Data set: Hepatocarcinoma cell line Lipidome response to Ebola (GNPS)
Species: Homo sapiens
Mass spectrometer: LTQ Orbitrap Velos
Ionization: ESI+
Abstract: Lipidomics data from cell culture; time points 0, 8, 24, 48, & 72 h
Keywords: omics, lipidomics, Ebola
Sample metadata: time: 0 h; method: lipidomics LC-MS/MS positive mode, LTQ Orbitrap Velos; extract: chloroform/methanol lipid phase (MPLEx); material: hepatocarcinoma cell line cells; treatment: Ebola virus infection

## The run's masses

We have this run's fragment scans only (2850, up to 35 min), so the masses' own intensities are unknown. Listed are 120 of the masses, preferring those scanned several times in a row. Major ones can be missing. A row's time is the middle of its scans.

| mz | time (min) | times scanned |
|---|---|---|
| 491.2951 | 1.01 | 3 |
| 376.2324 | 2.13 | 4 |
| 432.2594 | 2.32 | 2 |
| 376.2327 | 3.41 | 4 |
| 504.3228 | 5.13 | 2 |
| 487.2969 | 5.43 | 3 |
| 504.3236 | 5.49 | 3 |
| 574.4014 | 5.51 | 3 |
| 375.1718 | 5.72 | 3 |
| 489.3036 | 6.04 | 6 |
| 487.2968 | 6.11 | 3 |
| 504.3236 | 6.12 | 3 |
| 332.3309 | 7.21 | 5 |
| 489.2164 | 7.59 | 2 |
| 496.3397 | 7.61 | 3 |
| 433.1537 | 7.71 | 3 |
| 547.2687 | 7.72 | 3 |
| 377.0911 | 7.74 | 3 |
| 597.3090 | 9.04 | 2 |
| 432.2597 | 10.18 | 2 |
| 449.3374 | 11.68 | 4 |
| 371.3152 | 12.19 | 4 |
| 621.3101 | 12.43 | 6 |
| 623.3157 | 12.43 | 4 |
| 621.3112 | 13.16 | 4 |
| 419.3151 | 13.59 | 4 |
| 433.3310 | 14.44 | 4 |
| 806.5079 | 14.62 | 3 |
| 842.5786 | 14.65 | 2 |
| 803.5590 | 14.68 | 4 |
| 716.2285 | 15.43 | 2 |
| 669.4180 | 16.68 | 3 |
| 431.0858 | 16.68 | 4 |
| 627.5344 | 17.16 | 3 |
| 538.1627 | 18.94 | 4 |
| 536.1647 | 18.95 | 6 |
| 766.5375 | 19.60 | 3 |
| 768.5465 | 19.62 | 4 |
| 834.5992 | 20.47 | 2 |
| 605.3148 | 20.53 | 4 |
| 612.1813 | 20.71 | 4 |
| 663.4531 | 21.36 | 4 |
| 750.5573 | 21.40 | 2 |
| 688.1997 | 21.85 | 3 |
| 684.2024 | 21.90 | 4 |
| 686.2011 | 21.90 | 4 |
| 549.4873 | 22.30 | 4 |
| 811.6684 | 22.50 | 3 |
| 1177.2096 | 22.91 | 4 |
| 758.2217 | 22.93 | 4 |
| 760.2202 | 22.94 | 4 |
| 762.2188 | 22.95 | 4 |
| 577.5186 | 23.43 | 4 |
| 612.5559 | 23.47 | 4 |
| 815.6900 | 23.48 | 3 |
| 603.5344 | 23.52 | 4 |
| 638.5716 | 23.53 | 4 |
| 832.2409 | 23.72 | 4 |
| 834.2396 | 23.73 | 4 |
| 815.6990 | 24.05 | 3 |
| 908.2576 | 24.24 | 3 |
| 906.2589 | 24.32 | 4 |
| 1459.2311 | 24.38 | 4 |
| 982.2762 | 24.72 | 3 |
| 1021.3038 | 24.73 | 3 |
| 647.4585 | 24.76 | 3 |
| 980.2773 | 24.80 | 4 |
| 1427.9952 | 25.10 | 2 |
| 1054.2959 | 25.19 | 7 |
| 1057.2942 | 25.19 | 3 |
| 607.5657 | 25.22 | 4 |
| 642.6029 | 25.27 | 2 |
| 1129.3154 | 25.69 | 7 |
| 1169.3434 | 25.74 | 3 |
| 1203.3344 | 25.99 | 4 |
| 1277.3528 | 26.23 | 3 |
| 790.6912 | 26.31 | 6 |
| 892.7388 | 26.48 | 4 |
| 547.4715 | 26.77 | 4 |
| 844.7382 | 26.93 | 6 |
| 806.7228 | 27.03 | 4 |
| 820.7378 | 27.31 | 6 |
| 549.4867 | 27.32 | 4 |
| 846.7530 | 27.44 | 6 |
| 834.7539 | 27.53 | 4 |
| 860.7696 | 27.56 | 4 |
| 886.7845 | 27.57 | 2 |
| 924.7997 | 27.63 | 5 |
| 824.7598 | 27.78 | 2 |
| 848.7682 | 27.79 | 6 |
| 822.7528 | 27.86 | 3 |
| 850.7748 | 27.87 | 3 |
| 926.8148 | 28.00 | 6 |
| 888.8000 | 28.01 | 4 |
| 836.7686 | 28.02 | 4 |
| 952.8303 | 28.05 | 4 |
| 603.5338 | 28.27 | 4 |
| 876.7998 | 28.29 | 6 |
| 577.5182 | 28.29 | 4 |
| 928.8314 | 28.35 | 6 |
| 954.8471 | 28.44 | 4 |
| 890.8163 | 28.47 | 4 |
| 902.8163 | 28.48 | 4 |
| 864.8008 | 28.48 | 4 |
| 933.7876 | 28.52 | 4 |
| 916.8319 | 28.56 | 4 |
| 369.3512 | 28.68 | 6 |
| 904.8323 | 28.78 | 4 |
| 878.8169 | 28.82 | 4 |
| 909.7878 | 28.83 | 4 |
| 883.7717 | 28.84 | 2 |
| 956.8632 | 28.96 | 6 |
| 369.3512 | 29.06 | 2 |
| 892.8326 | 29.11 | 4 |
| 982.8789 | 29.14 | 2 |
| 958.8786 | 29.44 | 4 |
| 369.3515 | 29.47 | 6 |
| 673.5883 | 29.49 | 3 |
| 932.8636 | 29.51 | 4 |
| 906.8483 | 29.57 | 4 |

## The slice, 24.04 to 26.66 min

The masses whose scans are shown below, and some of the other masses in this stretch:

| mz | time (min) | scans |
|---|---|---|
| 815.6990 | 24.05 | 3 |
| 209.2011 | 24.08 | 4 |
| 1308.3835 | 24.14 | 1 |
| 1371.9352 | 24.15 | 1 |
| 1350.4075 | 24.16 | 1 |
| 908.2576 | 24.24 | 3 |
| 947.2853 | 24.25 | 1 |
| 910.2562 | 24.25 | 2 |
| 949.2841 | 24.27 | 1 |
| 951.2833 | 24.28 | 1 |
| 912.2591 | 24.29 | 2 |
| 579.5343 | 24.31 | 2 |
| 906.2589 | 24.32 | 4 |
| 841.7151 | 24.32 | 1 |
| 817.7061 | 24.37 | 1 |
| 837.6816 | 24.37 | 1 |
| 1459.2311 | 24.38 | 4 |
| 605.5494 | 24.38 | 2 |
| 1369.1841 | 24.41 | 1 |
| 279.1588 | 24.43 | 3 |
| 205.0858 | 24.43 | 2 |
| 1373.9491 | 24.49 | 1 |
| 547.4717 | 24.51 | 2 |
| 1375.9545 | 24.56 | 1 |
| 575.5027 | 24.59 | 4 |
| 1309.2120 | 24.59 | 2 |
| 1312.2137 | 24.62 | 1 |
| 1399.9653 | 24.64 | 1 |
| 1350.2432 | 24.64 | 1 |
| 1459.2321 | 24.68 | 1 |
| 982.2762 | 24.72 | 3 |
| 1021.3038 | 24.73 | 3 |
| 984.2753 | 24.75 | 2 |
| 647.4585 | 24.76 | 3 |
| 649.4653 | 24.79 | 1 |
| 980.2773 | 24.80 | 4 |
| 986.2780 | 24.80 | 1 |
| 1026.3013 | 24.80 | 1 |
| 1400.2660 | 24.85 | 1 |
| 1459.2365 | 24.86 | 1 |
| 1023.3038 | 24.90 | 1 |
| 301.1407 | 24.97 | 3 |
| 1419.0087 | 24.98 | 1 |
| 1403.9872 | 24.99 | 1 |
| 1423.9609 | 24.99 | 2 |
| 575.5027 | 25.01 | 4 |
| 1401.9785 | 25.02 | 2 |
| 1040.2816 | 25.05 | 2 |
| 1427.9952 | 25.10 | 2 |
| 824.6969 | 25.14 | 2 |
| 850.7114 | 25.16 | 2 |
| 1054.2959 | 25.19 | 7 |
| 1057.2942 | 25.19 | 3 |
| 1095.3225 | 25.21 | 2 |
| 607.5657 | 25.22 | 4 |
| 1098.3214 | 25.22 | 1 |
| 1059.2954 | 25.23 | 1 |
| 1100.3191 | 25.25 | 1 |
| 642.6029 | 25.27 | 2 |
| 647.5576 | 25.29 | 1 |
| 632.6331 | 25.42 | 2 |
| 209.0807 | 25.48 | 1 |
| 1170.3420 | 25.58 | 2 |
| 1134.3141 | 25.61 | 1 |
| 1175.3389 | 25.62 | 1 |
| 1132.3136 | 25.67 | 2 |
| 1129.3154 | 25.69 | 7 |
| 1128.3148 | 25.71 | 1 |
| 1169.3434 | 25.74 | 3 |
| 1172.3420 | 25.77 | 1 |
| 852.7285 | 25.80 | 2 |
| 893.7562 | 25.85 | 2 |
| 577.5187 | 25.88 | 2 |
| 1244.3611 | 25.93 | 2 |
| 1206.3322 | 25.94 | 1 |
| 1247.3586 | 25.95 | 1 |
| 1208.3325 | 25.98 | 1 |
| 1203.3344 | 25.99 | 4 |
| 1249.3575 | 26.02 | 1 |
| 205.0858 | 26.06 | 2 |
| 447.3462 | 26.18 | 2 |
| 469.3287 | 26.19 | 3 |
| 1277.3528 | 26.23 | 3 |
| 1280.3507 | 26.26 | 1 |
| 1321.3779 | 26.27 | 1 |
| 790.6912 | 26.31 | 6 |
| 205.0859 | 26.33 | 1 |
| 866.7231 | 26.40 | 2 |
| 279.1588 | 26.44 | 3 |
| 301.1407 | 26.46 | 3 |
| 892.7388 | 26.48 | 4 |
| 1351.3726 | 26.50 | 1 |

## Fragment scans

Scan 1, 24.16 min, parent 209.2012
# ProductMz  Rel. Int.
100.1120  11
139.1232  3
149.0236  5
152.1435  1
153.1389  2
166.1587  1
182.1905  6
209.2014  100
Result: Ion C13H25N2+, likely [M+H]+ of C13H24N2; structure open. Confidence 0.81.
Assigned peaks:
- 100.1120: C6H14N+
- 139.1232: C8H15N2+
- 152.1435: C10H18N+
- 153.1389: C9H17N2+
- 166.1587: C11H20N+
- 182.1905: C12H24N+
- 209.2014: precursor

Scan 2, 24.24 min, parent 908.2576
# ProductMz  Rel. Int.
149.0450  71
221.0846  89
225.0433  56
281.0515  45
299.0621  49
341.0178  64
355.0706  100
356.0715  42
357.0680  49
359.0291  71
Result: Small ions: 149.0450 C5H9O5+.

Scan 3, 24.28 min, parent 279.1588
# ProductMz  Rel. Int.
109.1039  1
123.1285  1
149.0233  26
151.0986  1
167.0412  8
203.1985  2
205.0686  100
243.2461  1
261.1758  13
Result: Ion C16H23O4+, likely [M+H]+ of C16H22O4; structure open. Much of the strong signal is not assigned to this ion.

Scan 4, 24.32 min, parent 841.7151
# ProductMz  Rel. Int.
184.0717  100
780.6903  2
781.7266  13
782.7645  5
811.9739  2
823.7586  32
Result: Composition C49H98N2O6P+; not identified further. A better scan would help confirm this.

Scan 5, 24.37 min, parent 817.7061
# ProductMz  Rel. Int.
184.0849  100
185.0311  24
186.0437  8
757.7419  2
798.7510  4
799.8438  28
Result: Likely the lipid SM 42:1;O2 (C47H95N2O6P, [M+H]+). What was isolated is the M+2 isotope of that ion. Confidence 0.72.

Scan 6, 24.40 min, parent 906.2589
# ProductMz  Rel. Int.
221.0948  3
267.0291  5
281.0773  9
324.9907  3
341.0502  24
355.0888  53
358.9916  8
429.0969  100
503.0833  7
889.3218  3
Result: Reads as siloxane background ion. A better scan would help confirm this. Confidence 0.93.

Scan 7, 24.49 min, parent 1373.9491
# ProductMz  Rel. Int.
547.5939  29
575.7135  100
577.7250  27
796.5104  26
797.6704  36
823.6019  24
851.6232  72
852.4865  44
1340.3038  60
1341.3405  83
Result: Ion formula probably C75H139O17P2+. Another ion of the same compound would help confirm this.

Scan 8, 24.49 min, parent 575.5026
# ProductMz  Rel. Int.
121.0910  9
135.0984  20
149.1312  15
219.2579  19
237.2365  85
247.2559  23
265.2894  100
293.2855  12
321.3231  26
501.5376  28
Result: Ion formula probably C37H67O4+.

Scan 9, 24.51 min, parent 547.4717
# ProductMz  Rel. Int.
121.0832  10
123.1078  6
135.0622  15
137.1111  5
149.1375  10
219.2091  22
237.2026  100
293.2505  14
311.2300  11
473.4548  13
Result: Ion formula probably C35H63O4+. A better scan would help confirm this. Much of the strong signal is not assigned to this ion.

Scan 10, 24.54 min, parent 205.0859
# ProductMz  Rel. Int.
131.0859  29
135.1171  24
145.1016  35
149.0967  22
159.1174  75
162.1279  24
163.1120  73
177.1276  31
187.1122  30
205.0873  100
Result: Ion formula probably C12H13O3+. A better scan would help confirm this.

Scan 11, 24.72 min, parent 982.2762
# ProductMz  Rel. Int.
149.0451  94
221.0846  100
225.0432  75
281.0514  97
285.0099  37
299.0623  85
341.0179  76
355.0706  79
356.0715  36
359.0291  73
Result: Small ions: 149.0451 C5H9O5+.

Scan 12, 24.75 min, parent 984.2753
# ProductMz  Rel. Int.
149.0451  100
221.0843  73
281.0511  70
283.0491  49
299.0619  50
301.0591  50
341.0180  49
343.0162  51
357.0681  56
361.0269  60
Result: Small ions: 149.0451 C5H9O5+.

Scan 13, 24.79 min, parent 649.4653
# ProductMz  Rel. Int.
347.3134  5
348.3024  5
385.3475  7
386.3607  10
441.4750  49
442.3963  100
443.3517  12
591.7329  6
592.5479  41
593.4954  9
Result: Ion formula probably C42H64O3P+. What was isolated is the M+2 isotope of that ion.

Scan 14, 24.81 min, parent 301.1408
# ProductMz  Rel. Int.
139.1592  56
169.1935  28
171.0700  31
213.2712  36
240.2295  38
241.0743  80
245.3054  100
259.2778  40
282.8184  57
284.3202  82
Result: Ion formula probably C16H22NaO4+. A better scan would help confirm this. Much of the strong signal is not assigned to this ion.

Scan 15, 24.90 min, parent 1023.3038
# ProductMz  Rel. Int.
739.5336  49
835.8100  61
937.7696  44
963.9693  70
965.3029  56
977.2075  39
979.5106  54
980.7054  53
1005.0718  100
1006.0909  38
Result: Ion formula probably C45H55N2O25+. Another ion of the same compound would help confirm this. Much of the strong signal is not assigned to this ion.

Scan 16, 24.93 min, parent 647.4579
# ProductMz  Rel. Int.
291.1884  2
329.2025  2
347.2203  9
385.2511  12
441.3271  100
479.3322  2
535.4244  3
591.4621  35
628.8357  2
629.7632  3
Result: Tentatively Irgafos 168, CC(C)(C)c1ccc(OP(Oc2ccc(C(C)(C)C)cc2C(C)(C)C)Oc2ccc(C(C)(C)C)cc2C(C)(C)C)c(C(C)(C)C)c1 (C42H63O3P, [M+H]+). A better scan would help confirm this. Confidence 0.65.
Candidates for C42H63O3P [M+H]+, with the chance of each:
- Irgafos 168, CC(C)(C)c1ccc(OP(Oc2ccc(C(C)(C)C)cc2C(C)(C)C)Oc2ccc(C(C)(C)C)cc2C(C)(C)C)c(C(C)(C)C)c1 0.65
- none of these 0.35

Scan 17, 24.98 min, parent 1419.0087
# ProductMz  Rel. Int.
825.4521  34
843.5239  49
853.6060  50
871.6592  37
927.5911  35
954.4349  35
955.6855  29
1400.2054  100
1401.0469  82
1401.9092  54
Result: Ion formula probably C77H146NO17P2+. Another ion of the same compound would help confirm this. Much of the strong signal is not assigned to this ion.

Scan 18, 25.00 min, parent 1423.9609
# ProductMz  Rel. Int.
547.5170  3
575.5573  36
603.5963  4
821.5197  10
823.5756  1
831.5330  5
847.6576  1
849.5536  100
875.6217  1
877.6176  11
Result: Ion formula probably C77H142NaO17P2+. A better scan would help confirm this. Much of the strong signal is not assigned to this ion.

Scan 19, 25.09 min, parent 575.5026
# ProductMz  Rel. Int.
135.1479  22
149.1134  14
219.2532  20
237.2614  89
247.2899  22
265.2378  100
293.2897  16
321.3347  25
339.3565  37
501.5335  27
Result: Ion formula probably C37H67O4+. A better scan would help confirm this. Much of the strong signal is not assigned to this ion.

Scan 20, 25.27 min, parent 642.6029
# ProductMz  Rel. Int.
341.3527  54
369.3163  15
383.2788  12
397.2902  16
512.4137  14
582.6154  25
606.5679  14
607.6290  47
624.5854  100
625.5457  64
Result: Ion formula probably C39H80NO5+.

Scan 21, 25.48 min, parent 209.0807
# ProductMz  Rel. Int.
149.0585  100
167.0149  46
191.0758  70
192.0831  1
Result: Ion C11H13O4+, likely [M+H]+ of C11H12O4; structure open. Much of the strong signal is not assigned to this ion.

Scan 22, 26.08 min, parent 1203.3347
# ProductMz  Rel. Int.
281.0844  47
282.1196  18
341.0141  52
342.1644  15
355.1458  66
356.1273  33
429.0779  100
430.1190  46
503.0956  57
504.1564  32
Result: Reads as siloxane background ion. A better scan would help confirm this. Confidence 0.93.

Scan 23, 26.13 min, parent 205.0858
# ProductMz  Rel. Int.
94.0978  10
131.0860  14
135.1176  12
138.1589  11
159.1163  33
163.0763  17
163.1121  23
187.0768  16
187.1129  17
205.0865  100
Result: Ion formula probably C12H13O3+.

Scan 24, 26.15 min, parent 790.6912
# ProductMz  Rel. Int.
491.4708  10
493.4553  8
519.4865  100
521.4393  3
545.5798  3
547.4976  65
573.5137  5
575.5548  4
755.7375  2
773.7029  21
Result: Ion formula probably C49H92NO6+.

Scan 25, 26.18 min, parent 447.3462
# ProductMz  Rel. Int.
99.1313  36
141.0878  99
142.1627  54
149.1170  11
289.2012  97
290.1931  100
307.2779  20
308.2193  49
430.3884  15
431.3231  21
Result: Ion formula probably C28H47O4+. Much of the strong signal is not assigned to this ion.

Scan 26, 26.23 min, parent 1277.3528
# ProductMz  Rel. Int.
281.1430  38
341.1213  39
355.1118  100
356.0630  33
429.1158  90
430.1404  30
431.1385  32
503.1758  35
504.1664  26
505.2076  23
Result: Reads as siloxane background ion. A better scan would help confirm this. Confidence 0.93.

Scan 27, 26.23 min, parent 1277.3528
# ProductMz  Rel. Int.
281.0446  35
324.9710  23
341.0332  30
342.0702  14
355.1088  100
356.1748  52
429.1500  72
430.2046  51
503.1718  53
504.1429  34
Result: Reads as siloxane background ion. A better scan would help confirm this. Confidence 0.93.

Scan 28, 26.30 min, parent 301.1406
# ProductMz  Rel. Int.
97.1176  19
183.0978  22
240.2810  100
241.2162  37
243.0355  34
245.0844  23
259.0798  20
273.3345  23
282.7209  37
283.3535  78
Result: Ion formula probably C16H22NaO4+. A better scan would help confirm this. Much of the strong signal is not assigned to this ion.

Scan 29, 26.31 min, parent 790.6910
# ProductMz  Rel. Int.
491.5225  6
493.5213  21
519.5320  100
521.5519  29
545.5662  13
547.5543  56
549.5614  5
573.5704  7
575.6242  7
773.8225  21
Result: Composition C49H92NO6+; not identified further. A better scan would help confirm this.

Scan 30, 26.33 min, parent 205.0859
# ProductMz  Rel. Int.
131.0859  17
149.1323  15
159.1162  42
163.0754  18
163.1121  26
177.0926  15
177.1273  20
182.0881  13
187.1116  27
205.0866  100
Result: Ion formula probably C12H13O3+. A better scan would help confirm this.

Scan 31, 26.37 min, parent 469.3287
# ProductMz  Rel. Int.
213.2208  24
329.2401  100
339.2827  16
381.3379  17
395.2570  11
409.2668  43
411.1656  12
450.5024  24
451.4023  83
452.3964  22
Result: Ion formula probably C28H46NaO4+. Another ion of the same compound would help confirm this.

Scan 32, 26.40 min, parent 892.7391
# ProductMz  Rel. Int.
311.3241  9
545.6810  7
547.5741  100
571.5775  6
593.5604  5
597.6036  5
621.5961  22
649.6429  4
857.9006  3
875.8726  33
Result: Ion formula probably C57H98NO6+. A better scan would help confirm this.

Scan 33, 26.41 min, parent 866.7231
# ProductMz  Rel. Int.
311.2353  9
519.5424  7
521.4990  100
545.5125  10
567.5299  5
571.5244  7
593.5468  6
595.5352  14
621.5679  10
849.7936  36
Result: Ion formula probably C55H96NO6+. A better scan would help confirm this.

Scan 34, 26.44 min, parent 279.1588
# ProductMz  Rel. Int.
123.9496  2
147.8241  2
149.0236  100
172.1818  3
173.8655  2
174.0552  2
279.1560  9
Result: Ion C16H23O4+, likely [M+H]+ of C16H22O4; structure open. Confidence 0.88. Likely class: Benzene and substituted derivatives.
Assigned peaks:
- 149.0236: C8H5O3+
Candidates for C16H22O4 [M+H]+, with the chance of each:
- Dibutyl phthalate, CCCCOC(=O)c1ccccc1C(=O)OCCCC 0.29
- Diisobutyl phthalate, CC(C)COC(=O)c1ccccc1C(=O)OCC(C)C 0.08
- Octyl hydrogen phthalate, CCCCCCCCOC(=O)c1ccccc1C(=O)O 0.07
- none of these 0.56

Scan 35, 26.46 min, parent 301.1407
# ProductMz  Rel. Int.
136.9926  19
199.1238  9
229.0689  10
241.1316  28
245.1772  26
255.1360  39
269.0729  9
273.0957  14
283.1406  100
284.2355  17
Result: Ion formula probably C16H22NaO4+. A better scan would help confirm this.

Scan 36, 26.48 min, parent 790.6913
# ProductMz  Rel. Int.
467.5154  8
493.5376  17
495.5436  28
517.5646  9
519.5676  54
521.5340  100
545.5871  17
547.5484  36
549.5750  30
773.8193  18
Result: Composition C49H92NO6+; not identified further. A better scan would help confirm this.

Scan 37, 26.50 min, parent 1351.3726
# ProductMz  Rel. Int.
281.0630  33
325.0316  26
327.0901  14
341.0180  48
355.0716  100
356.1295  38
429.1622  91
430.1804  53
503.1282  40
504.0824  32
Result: Reads as siloxane background ion. A better scan would help confirm this. Confidence 0.93.

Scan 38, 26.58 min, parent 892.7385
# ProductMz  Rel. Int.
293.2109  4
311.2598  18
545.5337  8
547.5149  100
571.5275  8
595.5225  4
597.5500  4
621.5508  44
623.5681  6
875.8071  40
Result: Composition C57H98NO6+; not identified further. A better scan would help confirm this.

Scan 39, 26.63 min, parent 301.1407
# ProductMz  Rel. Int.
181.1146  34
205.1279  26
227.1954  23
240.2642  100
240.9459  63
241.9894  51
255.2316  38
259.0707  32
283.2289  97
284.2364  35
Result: Composition C16H22NaO4+; not identified further. Another ion of the same compound would help confirm this. Much of the strong signal is not assigned to this ion.

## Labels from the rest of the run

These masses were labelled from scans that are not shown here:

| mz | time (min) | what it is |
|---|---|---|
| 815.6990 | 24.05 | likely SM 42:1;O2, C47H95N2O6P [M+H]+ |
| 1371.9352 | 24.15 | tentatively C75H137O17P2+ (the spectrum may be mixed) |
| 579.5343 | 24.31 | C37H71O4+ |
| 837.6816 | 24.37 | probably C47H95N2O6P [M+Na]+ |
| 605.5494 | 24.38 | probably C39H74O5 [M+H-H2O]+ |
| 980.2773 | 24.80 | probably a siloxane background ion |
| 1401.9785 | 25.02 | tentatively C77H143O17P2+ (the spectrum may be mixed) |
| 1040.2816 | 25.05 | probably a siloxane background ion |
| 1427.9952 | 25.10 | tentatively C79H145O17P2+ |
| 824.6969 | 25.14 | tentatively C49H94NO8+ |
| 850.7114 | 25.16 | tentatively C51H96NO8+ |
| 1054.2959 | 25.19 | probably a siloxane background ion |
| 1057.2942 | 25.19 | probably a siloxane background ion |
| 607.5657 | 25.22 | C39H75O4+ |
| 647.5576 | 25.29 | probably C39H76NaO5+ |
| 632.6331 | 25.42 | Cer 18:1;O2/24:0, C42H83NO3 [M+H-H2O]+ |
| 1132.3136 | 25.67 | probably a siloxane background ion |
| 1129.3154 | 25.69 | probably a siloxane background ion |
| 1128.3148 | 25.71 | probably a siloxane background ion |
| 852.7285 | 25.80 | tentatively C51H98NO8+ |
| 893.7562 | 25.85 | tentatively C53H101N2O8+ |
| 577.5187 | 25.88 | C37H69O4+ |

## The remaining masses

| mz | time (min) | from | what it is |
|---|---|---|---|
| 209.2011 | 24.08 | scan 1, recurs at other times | probably C13H24N2 [M+H]+ (perhaps background, or a peak's tail) |
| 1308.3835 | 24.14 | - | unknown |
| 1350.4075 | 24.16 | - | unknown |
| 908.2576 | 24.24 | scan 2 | unknown |
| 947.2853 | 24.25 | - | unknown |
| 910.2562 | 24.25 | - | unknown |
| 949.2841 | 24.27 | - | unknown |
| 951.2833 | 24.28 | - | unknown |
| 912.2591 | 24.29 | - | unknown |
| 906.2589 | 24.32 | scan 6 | probably a siloxane background ion |
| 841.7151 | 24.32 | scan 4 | probably C49H98N2O6P+ |
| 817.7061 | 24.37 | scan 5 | perhaps an isotope peak of C47H96N2O6P+ |
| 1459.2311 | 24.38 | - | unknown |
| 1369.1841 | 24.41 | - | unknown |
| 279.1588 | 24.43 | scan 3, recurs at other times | probably C16H22O4 [M+H]+ (the spectrum may be mixed) (perhaps background, or a peak's tail) |
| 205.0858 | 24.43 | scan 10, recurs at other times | tentatively C12H13O3+ (perhaps background, or a peak's tail) |
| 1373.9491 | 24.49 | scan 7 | tentatively C75H139O17P2+ |
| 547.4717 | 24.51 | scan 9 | tentatively C35H63O4+ (the spectrum may be mixed) |
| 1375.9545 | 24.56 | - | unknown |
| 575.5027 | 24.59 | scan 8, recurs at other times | tentatively C37H67O4+ (perhaps background, or a peak's tail) |
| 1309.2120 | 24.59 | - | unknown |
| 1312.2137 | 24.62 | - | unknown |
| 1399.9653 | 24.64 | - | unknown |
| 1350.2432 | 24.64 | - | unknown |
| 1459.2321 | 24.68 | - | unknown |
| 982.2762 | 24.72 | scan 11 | unknown |
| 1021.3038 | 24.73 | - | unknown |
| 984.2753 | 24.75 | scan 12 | unknown |
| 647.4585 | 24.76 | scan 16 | tentatively Irgafos 168, C42H63O3P [M+H]+, usually a lab contaminant |
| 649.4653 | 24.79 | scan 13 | perhaps an isotope peak of C42H64O3P+ |
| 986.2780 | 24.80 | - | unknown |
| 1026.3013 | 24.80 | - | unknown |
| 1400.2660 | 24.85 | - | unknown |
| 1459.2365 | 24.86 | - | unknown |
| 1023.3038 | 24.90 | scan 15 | tentatively C45H55N2O25+ (the spectrum may be mixed) |
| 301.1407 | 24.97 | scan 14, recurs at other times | tentatively C16H22NaO4+ (the spectrum may be mixed) (perhaps background, or a peak's tail) |
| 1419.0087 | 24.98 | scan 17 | tentatively C77H146NO17P2+ (the spectrum may be mixed) |
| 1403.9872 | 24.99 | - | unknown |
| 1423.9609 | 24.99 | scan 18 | tentatively C77H142NaO17P2+ (the spectrum may be mixed) |
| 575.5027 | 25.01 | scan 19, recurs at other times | tentatively C37H67O4+ (the spectrum may be mixed) (perhaps background, or a peak's tail) |
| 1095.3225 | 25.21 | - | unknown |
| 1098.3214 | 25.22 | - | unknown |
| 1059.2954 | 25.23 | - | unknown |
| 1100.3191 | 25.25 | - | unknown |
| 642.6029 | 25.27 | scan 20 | tentatively C39H80NO5+ |
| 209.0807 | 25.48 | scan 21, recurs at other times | probably C11H12O4 [M+H]+ (the spectrum may be mixed) (perhaps background, or a peak's tail) |
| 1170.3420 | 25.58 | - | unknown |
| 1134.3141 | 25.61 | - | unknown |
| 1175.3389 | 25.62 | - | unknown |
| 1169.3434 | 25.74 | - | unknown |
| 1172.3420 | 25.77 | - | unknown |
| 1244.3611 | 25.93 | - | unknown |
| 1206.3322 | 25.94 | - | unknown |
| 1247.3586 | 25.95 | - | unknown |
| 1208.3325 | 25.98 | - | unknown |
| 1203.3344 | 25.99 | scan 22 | probably a siloxane background ion |
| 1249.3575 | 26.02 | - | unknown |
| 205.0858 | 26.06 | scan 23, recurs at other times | tentatively C12H13O3+ (perhaps background, or a peak's tail) |
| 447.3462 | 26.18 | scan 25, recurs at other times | tentatively C28H47O4+ (the spectrum may be mixed) (perhaps background, or a peak's tail) |
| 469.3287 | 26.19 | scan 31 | tentatively C28H46NaO4+ |
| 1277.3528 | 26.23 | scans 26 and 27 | probably a siloxane background ion |
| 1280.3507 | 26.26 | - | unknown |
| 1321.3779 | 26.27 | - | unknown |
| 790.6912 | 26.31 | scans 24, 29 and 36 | tentatively C49H92NO6+ |
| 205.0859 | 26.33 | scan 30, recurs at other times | tentatively C12H13O3+ (perhaps background, or a peak's tail) |
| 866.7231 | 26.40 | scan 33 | tentatively C55H96NO6+ |
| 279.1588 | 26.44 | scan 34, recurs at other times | probably C16H22O4 [M+H]+ (perhaps background, or a peak's tail) |
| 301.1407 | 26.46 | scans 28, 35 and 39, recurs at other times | tentatively C16H22NaO4+ (the spectrum may be mixed) (perhaps background, or a peak's tail) |
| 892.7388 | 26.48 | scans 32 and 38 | tentatively C57H98NO6+ |
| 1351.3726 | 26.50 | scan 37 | probably a siloxane background ion |